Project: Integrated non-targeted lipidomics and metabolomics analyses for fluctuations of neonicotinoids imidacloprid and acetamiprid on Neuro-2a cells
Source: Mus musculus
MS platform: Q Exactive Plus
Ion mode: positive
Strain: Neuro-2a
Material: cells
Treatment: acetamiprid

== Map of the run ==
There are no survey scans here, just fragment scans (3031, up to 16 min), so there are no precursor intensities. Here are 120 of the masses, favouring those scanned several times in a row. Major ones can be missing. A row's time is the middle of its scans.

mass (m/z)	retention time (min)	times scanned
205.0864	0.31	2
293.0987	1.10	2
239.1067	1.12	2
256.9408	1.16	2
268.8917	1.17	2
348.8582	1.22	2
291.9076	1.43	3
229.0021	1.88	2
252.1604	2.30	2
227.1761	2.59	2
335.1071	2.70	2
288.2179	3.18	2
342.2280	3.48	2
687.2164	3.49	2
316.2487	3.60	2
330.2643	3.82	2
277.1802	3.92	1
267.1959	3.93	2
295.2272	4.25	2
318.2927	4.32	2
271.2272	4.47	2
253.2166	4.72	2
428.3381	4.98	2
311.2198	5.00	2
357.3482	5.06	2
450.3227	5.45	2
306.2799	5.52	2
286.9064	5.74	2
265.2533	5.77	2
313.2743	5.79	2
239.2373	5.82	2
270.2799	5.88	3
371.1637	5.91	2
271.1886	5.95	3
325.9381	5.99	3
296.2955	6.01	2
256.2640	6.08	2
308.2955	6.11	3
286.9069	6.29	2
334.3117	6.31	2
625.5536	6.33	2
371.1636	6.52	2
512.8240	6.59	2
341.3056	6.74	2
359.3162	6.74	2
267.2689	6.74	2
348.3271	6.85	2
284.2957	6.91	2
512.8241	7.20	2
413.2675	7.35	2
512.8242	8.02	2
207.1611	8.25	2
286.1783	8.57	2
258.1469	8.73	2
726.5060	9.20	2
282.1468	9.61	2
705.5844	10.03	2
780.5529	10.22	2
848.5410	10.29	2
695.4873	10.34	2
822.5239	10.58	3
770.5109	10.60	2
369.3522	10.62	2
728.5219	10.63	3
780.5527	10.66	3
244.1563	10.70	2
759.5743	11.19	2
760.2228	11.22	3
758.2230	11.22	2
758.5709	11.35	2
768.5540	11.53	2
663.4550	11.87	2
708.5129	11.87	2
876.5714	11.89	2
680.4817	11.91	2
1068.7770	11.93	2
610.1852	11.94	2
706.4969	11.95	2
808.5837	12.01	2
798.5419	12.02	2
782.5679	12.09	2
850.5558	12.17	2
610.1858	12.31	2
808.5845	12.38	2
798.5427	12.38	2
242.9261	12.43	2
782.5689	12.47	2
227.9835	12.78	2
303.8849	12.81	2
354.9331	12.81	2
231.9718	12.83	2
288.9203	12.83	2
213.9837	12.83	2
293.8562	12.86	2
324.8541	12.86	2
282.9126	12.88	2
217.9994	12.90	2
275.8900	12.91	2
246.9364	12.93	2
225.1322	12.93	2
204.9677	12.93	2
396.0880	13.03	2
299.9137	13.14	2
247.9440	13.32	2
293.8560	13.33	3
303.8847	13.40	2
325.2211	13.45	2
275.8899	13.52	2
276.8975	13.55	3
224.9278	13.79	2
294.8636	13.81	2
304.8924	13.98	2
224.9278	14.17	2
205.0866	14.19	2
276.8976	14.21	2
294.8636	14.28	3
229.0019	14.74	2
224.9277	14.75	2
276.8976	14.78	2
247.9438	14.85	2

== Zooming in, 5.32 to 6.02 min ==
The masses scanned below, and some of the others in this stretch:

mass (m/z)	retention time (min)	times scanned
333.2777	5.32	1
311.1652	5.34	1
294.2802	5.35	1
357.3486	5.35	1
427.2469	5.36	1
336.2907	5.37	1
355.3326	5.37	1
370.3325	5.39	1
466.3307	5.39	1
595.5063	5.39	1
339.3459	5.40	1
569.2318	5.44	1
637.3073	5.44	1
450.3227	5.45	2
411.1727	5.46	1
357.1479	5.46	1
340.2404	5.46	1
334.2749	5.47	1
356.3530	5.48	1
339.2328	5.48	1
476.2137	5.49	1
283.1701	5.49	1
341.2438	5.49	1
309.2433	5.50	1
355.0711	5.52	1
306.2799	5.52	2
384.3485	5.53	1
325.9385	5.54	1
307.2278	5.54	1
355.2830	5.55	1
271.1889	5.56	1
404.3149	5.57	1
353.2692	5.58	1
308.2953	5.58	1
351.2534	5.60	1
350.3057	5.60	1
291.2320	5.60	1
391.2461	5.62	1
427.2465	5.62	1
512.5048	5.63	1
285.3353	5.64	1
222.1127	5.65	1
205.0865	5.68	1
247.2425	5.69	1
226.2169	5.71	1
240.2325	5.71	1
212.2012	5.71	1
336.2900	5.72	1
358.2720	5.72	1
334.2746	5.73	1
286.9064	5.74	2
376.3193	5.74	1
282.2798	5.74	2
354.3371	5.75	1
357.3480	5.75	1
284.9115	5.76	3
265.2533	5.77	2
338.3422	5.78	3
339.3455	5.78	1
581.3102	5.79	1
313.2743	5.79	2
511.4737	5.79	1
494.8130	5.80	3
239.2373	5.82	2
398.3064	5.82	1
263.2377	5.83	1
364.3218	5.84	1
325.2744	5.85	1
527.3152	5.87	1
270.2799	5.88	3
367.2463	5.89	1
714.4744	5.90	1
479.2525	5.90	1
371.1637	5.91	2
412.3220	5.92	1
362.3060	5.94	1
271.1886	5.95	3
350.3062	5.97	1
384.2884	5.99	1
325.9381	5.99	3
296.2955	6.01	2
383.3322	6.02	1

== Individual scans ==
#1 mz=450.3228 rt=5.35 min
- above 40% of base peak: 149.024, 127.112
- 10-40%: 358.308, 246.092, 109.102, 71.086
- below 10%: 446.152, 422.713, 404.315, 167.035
Ion formula C26H44NO5+; adduct and structure open. Likely class: Benzene and substituted derivatives.
Peak formulas, by exact mass:
  167.035 = C8H7O4+
  149.024 = C8H5O3+
  127.112 = C8H15O+
  109.102 = C8H13+
  71.086 = C5H11+

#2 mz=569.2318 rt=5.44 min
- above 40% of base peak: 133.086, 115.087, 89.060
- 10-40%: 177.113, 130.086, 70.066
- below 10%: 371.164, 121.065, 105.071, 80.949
Low-mass fragments fit 133.086 C6H13O3+, 121.065 C8H9O+, 115.087 C5H11N2O+, 105.071 C8H9+, 89.060 C4H9O2+, 70.066 C4H8N+. Possible markers: 133.086 (polyethylene glycol unit), 89.060 (polyethylene glycol unit), 70.066 (proline immonium).

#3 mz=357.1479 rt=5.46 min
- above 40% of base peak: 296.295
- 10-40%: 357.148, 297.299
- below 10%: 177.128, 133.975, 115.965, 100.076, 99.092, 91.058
Low-mass fragments fit 100.076 C5H10NO+, 99.092 C5H11N2+.

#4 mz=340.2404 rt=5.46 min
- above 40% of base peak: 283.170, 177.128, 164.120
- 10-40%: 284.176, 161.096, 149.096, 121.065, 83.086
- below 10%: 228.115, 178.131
[M]+ of C23H32O2. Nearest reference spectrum 2,2`-Methylenebis(6-tert-butyl-p-cresol), Cc1cc(Cc2cc(C)cc(C(C)(C)C)c2O)c(O)c(C(C)(C)C)c1; the fit is partial, so an isomer is as likely.
Peak formulas, by exact mass:
  283.170 = C19H23O2+ (C4H9 lost)
  177.128 = C12H17O+
  164.120 = C11H16O+•
  161.096 = C11H13O+
  149.096 = C10H13O+
  121.065 = C8H9O+

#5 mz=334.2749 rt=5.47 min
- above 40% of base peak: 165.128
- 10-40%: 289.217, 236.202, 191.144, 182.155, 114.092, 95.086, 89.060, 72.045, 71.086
Ion formula probably C21H36NO2+.
Peak formulas, by exact mass:
  289.217 = C19H29O2+ (C2H7N lost)
  236.202 = C15H26NO+ (C6H10O lost)
  191.144 = C13H19O+
  182.155 = C11H20NO+
  165.128 = C11H17O+
  114.092 = C6H12NO+
  95.086 = C7H11+
  72.045 = C3H6NO+
  71.086 = C5H11+

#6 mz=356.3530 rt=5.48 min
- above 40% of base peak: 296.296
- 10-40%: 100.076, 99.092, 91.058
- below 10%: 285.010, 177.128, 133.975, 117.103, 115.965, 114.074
Ion formula C22H46NO2+; adduct and structure open.
Peak formulas, by exact mass:
  296.296 = C19H38NO+ (C3H8O lost)
  100.076 = C5H10NO+

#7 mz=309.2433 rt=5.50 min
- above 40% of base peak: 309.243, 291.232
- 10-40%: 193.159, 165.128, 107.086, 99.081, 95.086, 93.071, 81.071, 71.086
Ion formula C19H33O3+; adduct and structure open.
Peak formulas, by exact mass:
  309.243 = precursor
  291.232 = C19H31O2+ (H2O lost)
  193.159 = C13H21O+
  165.128 = C11H17O+
  107.086 = C8H11+
  99.081 = C6H11O+
  95.086 = C7H11+
  93.071 = C7H9+
  81.071 = C6H9+
  71.086 = C5H11+

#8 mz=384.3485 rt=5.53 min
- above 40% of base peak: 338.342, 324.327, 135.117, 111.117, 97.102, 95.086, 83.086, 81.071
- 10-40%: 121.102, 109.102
Ion formula C23H46NO3+; adduct and structure open.
Peak formulas, by exact mass:
  338.342 = C22H44NO+ (CH2O2 lost)
  324.327 = C21H42NO+ (C2H4O2 lost)
  135.117 = C10H15+
  121.102 = C9H13+
  111.117 = C8H15+
  109.102 = C8H13+
  97.102 = C7H13+
  95.086 = C7H11+
  83.086 = C6H11+
  81.071 = C6H9+

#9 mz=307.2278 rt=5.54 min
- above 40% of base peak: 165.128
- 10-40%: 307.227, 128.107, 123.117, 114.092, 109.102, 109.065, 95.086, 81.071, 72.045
Ion formula C19H31O3+; adduct and structure open.
Peak formulas, by exact mass:
  307.227 = precursor
  165.128 = C11H17O+
  123.117 = C9H15+
  109.102 = C8H13+
  109.065 = C7H9O+
  95.086 = C7H11+
  81.071 = C6H9+

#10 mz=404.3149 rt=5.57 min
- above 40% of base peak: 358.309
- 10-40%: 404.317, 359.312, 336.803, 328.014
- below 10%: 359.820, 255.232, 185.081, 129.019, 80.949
Ion formula C23H43NNaO3+; adduct and structure open. This ion alone may not settle the call.
Peak formulas, by exact mass:
  404.317 = precursor
  358.309 = C22H41NNaO+ (CH2O2 lost)
  255.232 = C16H31O2+

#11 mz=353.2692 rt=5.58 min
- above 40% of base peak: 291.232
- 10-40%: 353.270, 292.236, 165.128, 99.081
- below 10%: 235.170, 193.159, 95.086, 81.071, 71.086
Likely formula C21H36O4 ([M+H]+, ion C21H37O4+). Likely class: Fatty Acyls.
Possible structures for C21H36O4 [M+H]+ (probability):
  CCCCCc1cc(C)c(CCCCCCCCC(=O)OCCO)o1 (in silico) (0.15)
  CCCCc1oc(CCCCCCCCC(=O)OCCO)c(C)c1C (in silico) (0.03)
  something else (0.82)
Peak formulas, by exact mass:
  353.270 = precursor
  291.232 = C19H31O2+ (C2H6O2 lost)
  235.170 = C15H23O2+
  193.159 = C13H21O+
  165.128 = C11H17O+
  99.081 = C6H11O+
  95.086 = C7H11+
  81.071 = C6H9+
  71.086 = C5H11+

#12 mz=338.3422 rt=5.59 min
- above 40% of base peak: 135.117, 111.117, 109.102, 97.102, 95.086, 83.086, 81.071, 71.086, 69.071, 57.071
Ion formula C22H44NO+; adduct and structure open.
Peak formulas, by exact mass:
  135.117 = C10H15+
  111.117 = C8H15+
  109.102 = C8H13+
  97.102 = C7H13+
  95.086 = C7H11+
  83.086 = C6H11+
  81.071 = C6H9+
  71.086 = C5H11+
  69.071 = C5H9+
  57.071 = C4H9+

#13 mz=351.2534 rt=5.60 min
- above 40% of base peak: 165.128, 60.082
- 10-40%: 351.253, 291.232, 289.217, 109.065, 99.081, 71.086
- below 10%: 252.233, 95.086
Likely formula C21H34O4 ([M+H]+, ion C21H35O4+).
Peak formulas, by exact mass:
  351.253 = precursor
  291.232 = C19H31O2+ (C2H4O2 lost)
  289.217 = C19H29O2+ (C2H6O2 lost)
  165.128 = C11H17O+
  109.065 = C7H9O+
  99.081 = C6H11O+
  95.086 = C7H11+
  71.086 = C5H11+

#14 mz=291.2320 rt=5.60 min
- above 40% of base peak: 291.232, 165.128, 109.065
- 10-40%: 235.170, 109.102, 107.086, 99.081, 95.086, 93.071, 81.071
Ion formula C19H31O2+; adduct and structure open.
Peak formulas, by exact mass:
  291.232 = precursor
  235.170 = C15H23O2+ (C4H8 lost)
  165.128 = C11H17O+
  109.102 = C8H13+
  109.065 = C7H9O+
  107.086 = C8H11+
  99.081 = C6H11O+
  95.086 = C7H11+
  93.071 = C7H9+
  81.071 = C6H9+

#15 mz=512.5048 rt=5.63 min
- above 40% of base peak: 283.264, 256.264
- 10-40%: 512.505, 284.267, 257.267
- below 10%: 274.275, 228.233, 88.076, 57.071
Ion formula C32H66NO3+; adduct and structure open.
Peak formulas, by exact mass:
  512.505 = precursor
  283.264 = C18H35O2+
  274.275 = C16H36NO2+
  256.264 = C16H34NO+

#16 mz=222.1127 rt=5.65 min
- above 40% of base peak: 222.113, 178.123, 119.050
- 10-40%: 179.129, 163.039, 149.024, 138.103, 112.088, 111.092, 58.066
Likely formula C12H15NO3 ([M+H]+, ion C12H16NO3+).
Peak formulas, by exact mass:
  222.113 = precursor
  178.123 = C11H16NO+ (CO2 lost)
  163.039 = C9H7O3+ (C3H9N lost)
  149.024 = C8H5O3+ (C4H11N lost)
  119.050 = C8H7O+
  58.066 = C3H8N+

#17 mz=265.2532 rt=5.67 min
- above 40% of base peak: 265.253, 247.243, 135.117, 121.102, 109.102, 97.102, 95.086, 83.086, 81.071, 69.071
Ion formula C18H33O+; adduct and structure open. Likely class: Fatty Acyls.
Peak formulas, by exact mass:
  265.253 = precursor
  247.243 = C18H31+ (H2O lost)
  135.117 = C10H15+
  121.102 = C9H13+
  109.102 = C8H13+
  97.102 = C7H13+
  95.086 = C7H11+
  83.086 = C6H11+
  81.071 = C6H9+
  69.071 = C5H9+

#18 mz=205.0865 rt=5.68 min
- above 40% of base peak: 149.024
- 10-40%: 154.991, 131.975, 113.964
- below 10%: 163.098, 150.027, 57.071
Ion formula C12H13O3+; adduct and structure open.
Possible structures for C12H14O4 [M+H-H2O]+ (probability):
  Diethyl phthalate, CCOC(=O)c1ccccc1C(=O)OCC (0.23)
  Monobutyl phthalate, CCCCOC(=O)c1ccccc1C(=O)O (0.10)
  something else (0.67)
Peak formulas, by exact mass:
  149.024 = C8H5O3+ (C4H8 lost)
  57.071 = C4H9+

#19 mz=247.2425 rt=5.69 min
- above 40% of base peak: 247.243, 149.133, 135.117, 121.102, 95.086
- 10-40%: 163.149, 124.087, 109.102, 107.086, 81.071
Ion formula C18H31+; adduct and structure open.
Peak formulas, by exact mass:
  247.243 = precursor
  163.149 = C12H19+ (C6H12 lost)
  149.133 = C11H17+ (C7H14 lost)
  135.117 = C10H15+
  121.102 = C9H13+
  109.102 = C8H13+
  107.086 = C8H11+
  95.086 = C7H11+
  81.071 = C6H9+

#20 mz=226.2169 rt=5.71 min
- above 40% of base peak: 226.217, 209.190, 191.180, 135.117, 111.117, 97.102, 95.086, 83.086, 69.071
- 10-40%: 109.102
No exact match. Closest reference: FA 18:1 amide ([M+H]+ 282.2791), shifted by -56.0626 (-C4H8). So [M+H]+ of C14H27NO. Reads as C4H8 fewer (shorter chain). The scaffold is a hypothesis.
Peak formulas, by exact mass:
  226.217 = precursor
  209.190 = C14H25O+ (NH3 lost)
  191.180 = C14H23+ (H2O + NH3 lost)
  111.117 = C8H15+
  109.102 = C8H13+
  97.102 = C7H13+
  95.086 = C7H11+
  83.086 = C6H11+
  69.071 = C5H9+

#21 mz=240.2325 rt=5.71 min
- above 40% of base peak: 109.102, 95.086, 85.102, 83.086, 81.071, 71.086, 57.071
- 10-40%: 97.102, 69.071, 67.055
Ion formula C15H30NO+; adduct and structure open.
Peak formulas, by exact mass:
  109.102 = C8H13+
  97.102 = C7H13+
  95.086 = C7H11+
  85.102 = C6H13+
  83.086 = C6H11+
  81.071 = C6H9+
  71.086 = C5H11+
  69.071 = C5H9+
  67.055 = C5H7+
  57.071 = C4H9+

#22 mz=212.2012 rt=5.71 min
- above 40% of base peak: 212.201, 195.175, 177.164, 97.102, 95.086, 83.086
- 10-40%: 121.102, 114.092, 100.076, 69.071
Ion formula C13H26NO+; adduct and structure open.
Peak formulas, by exact mass:
  212.201 = precursor
  195.175 = C13H23O+ (NH3 lost)
  177.164 = C13H21+ (H2O + NH3 lost)
  114.092 = C6H12NO+ (C7H14 lost)
  100.076 = C5H10NO+
  97.102 = C7H13+
  95.086 = C7H11+
  83.086 = C6H11+
  69.071 = C5H9+

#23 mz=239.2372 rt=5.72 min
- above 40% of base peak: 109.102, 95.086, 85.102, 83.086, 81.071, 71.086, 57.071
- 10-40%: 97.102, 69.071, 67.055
Ion formula C16H31O+; adduct and structure open. Likely class: Fatty Acyls.
Peak formulas, by exact mass:
  109.102 = C8H13+
  97.102 = C7H13+
  95.086 = C7H11+
  85.102 = C6H13+
  83.086 = C6H11+
  81.071 = C6H9+
  71.086 = C5H11+
  69.071 = C5H9+
  67.055 = C5H7+
  57.071 = C4H9+

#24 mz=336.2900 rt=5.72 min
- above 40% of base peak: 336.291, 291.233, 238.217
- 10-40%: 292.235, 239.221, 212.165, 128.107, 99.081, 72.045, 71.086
Likely formula C21H37NO2 ([M+H]+, ion C21H38NO2+).
Peak formulas, by exact mass:
  336.291 = precursor
  291.233 = C19H31O2+ (C2H7N lost)
  238.217 = C15H28NO+ (C6H10O lost)
  212.165 = C12H22NO2+
  128.107 = C7H14NO+
  99.081 = C6H11O+
  72.045 = C3H6NO+
  71.086 = C5H11+

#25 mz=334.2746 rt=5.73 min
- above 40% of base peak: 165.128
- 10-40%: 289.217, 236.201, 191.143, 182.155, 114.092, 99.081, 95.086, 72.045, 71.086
Ion formula probably C21H36NO2+.
Peak formulas, by exact mass:
  289.217 = C19H29O2+ (C2H7N lost)
  236.201 = C15H26NO+ (C6H10O lost)
  191.143 = C13H19O+
  182.155 = C11H20NO+
  165.128 = C11H17O+
  114.092 = C6H12NO+
  99.081 = C6H11O+
  95.086 = C7H11+
  72.045 = C3H6NO+
  71.086 = C5H11+

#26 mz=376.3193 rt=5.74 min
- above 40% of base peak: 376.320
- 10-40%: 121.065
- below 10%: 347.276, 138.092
Ion formula C22H43NNaO2+; adduct and structure open. This ion alone may not settle the call.
Peak formulas, by exact mass:
  376.320 = precursor
  138.092 = C8H12NO+
  121.065 = C8H9O+

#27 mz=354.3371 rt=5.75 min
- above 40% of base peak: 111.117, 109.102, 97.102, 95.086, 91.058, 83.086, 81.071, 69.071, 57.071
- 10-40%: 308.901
Ion formula C22H44NO2+; adduct and structure open.
Peak formulas, by exact mass:
  111.117 = C8H15+
  109.102 = C8H13+
  97.102 = C7H13+
  95.086 = C7H11+
  83.086 = C6H11+
  81.071 = C6H9+
  69.071 = C5H9+
  57.071 = C4H9+

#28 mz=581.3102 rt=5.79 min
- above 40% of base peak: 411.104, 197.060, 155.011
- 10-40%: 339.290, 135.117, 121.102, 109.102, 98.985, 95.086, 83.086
Probably LPI 18:1, C27H51O12P, as [M+H-H2O]+.
Peak formulas, by exact mass:
  339.290 = C21H39O3+
  197.060 = C13H9O2+
  155.011 = C3H8O5P+
  135.117 = C10H15+
  121.102 = C9H13+
  109.102 = C8H13+
  98.985 = H4O4P+
  95.086 = C7H11+
  83.086 = C6H11+

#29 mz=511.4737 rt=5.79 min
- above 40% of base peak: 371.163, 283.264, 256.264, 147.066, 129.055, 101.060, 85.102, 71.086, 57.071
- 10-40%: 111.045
Ion formula C32H63O4+; adduct and structure open. Likely class: Fatty Acyls.
Peak formulas, by exact mass:
  283.264 = C18H35O2+
  147.066 = C6H11O4+
  129.055 = C6H9O3+
  111.045 = C6H7O2+
  101.060 = C5H9O2+
  85.102 = C6H13+
  71.086 = C5H11+
  57.071 = C4H9+

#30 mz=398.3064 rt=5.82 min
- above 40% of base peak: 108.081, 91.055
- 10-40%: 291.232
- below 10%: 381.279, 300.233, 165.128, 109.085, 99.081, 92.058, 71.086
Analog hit: FA 18:2 amide of benzylamine | [M+H]+ | delta +27.9949 | +CO. That gives C26H39NO2 ([M+H]+). The scaffold is a hypothesis.
Peak formulas, by exact mass:
  300.233 = C20H30NO+ (C6H10O lost)
  291.232 = C19H31O2+
  165.128 = C11H17O+
  108.081 = C7H10N+
  91.055 = C7H7+

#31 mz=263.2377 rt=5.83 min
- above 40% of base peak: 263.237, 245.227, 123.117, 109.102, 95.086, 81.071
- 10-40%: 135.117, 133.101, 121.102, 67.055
Ion formula C18H31O+; adduct and structure open.
Peak formulas, by exact mass:
  263.237 = precursor
  245.227 = C18H29+ (H2O lost)
  135.117 = C10H15+
  133.101 = C10H13+
  123.117 = C9H15+
  121.102 = C9H13+
  109.102 = C8H13+
  95.086 = C7H11+
  81.071 = C6H9+
  67.055 = C5H7+

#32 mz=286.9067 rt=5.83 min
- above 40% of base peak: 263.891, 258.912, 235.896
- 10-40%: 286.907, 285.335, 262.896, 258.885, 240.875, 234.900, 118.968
Likely inorganic or metal-containing ion.

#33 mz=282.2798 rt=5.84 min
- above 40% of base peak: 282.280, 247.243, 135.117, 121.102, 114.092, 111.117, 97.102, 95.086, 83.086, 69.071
A weak lead: FA 18:1 amide, C18H35NO, [M+H]+.
Peak formulas, by exact mass:
  282.280 = precursor
  247.243 = C18H31+ (H2O + NH3 lost)
  135.117 = C10H15+
  121.102 = C9H13+
  114.092 = C6H12NO+
  111.117 = C8H15+
  97.102 = C7H13+
  95.086 = C7H11+
  83.086 = C6H11+
  69.071 = C5H9+

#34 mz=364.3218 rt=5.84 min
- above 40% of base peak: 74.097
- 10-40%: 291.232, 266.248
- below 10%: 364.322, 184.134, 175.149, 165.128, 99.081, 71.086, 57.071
Likely formula C23H41NO2 ([M+H]+, ion C23H42NO2+). Likely class: Fatty Acyls.
Peak formulas, by exact mass:
  364.322 = precursor
  291.232 = C19H31O2+ (C4H11N lost)
  266.248 = C17H32NO+ (C6H10O lost)
  184.134 = C10H18NO2+
  99.081 = C6H11O+
  74.097 = C4H12N+
  71.086 = C5H11+
  57.071 = C4H9+

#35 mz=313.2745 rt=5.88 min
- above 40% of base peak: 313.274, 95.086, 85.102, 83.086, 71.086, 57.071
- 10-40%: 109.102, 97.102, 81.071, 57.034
Probably MG 16:0, C19H38O4, as [M+H-H2O]+.
Peak formulas, by exact mass:
  313.274 = precursor
  109.102 = C8H13+
  97.102 = C7H13+
  95.086 = C7H11+
  85.102 = C6H13+
  83.086 = C6H11+
  81.071 = C6H9+
  71.086 = C5H11+
  57.071 = C4H9+
  57.034 = C3H5O+

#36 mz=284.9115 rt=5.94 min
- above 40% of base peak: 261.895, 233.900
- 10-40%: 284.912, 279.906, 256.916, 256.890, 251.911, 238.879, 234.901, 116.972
Likely inorganic or metal-containing ion.

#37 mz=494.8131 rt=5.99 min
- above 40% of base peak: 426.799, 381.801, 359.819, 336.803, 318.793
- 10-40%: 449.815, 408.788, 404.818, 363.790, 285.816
Likely inorganic or metal-containing ion.

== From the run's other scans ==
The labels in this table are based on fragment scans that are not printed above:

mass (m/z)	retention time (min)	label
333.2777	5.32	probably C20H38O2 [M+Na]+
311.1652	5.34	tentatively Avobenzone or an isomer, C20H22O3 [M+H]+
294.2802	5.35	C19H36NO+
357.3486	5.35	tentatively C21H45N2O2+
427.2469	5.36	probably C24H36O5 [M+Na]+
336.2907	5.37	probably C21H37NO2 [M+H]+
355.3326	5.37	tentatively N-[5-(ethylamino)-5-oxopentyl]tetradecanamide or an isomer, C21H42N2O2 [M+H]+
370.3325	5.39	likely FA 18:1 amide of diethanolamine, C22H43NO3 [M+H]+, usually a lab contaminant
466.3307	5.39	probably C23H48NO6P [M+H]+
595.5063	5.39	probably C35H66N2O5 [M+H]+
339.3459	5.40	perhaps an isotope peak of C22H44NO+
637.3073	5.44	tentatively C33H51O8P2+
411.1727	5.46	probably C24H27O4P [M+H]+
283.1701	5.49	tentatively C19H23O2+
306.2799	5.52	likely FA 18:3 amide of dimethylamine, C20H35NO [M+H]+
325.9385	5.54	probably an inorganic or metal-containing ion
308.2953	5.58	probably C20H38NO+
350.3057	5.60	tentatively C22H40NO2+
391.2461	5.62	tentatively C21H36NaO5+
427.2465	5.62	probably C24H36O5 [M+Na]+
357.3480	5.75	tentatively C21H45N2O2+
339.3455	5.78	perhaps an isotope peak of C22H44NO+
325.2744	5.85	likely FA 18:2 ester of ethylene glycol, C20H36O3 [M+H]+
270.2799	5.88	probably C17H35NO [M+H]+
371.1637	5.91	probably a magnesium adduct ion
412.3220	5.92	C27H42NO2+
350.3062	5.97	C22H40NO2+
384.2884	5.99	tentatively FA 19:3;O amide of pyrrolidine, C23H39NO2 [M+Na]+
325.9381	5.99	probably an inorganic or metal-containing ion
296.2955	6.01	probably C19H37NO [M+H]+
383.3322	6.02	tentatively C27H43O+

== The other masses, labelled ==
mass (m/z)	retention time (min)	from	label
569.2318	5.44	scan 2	unknown
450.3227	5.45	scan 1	C26H44NO5+
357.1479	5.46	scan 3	unknown
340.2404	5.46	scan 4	tentatively 2,2`-Methylenebis(6-tert-butyl-p-cresol) or an isomer, C23H32O2 [M]+, usually a lab contaminant
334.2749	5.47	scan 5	tentatively C21H36NO2+
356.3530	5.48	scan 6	C22H46NO2+
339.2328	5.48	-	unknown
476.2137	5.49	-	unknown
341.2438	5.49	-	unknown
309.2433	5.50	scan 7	C19H33O3+
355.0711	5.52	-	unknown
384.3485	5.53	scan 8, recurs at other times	C23H46NO3+ (perhaps background, or a peak's tail)
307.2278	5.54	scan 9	C19H31O3+
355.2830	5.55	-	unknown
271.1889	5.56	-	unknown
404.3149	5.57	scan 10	probably C23H43NNaO3+
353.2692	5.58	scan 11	probably C21H36O4 [M+H]+
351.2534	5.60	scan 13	probably C21H34O4 [M+H]+
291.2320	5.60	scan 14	C19H31O2+
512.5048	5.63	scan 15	C32H66NO3+
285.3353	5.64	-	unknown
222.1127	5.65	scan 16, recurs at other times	probably C12H15NO3 [M+H]+ (perhaps background, or a peak's tail)
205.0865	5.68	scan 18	C12H13O3+
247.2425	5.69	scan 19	C18H31+
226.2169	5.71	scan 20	probably C14H27NO [M+H]+
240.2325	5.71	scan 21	C15H30NO+
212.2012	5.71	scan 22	C13H26NO+
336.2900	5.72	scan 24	probably C21H37NO2 [M+H]+
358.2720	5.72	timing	probably [M+Na]+ of the molecule that gives 336.2900 (C21H37NO2)
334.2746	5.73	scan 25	tentatively C21H36NO2+
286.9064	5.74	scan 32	probably an inorganic or metal-containing ion
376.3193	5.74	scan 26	probably C22H43NNaO2+
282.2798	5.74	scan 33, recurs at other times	tentatively FA 18:1 amide, C18H35NO [M+H]+, usually a lab contaminant (perhaps background, or a peak's tail)
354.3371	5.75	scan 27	C22H44NO2+
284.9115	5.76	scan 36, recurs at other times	probably an inorganic or metal-containing ion (perhaps background, or a peak's tail)
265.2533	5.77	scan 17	C18H33O+
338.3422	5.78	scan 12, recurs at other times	C22H44NO+ (perhaps background, or a peak's tail)
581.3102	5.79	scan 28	likely LPI 18:1, C27H51O12P [M+H-H2O]+
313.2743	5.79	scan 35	likely MG 16:0, C19H38O4 [M+H-H2O]+
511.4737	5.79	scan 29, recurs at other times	C32H63O4+ (perhaps background, or a peak's tail)
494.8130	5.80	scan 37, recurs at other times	probably an inorganic or metal-containing ion (perhaps background, or a peak's tail)
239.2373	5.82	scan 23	C16H31O+
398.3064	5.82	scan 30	probably C26H39NO2 [M+H]+
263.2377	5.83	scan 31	C18H31O+
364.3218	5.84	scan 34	probably C23H41NO2 [M+H]+
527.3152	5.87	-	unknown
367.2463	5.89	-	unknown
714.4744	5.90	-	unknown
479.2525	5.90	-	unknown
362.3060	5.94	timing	probably [M+H]+ of the molecule that gives 384.2884 (tentatively FA 19:3;O amide of pyrrolidine)
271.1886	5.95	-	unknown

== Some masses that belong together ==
- At 5.72 min, 2 masses probably come from one molecule, C21H37NO2: 336.2900 [M+H]+ and 358.2720 [M+Na]+.
- At 5.99 min, 2 masses probably come from one molecule, tentatively FA 19:3;O amide of pyrrolidine (C23H39NO2): 384.2884 [M+Na]+ and 362.3060 [M+H]+.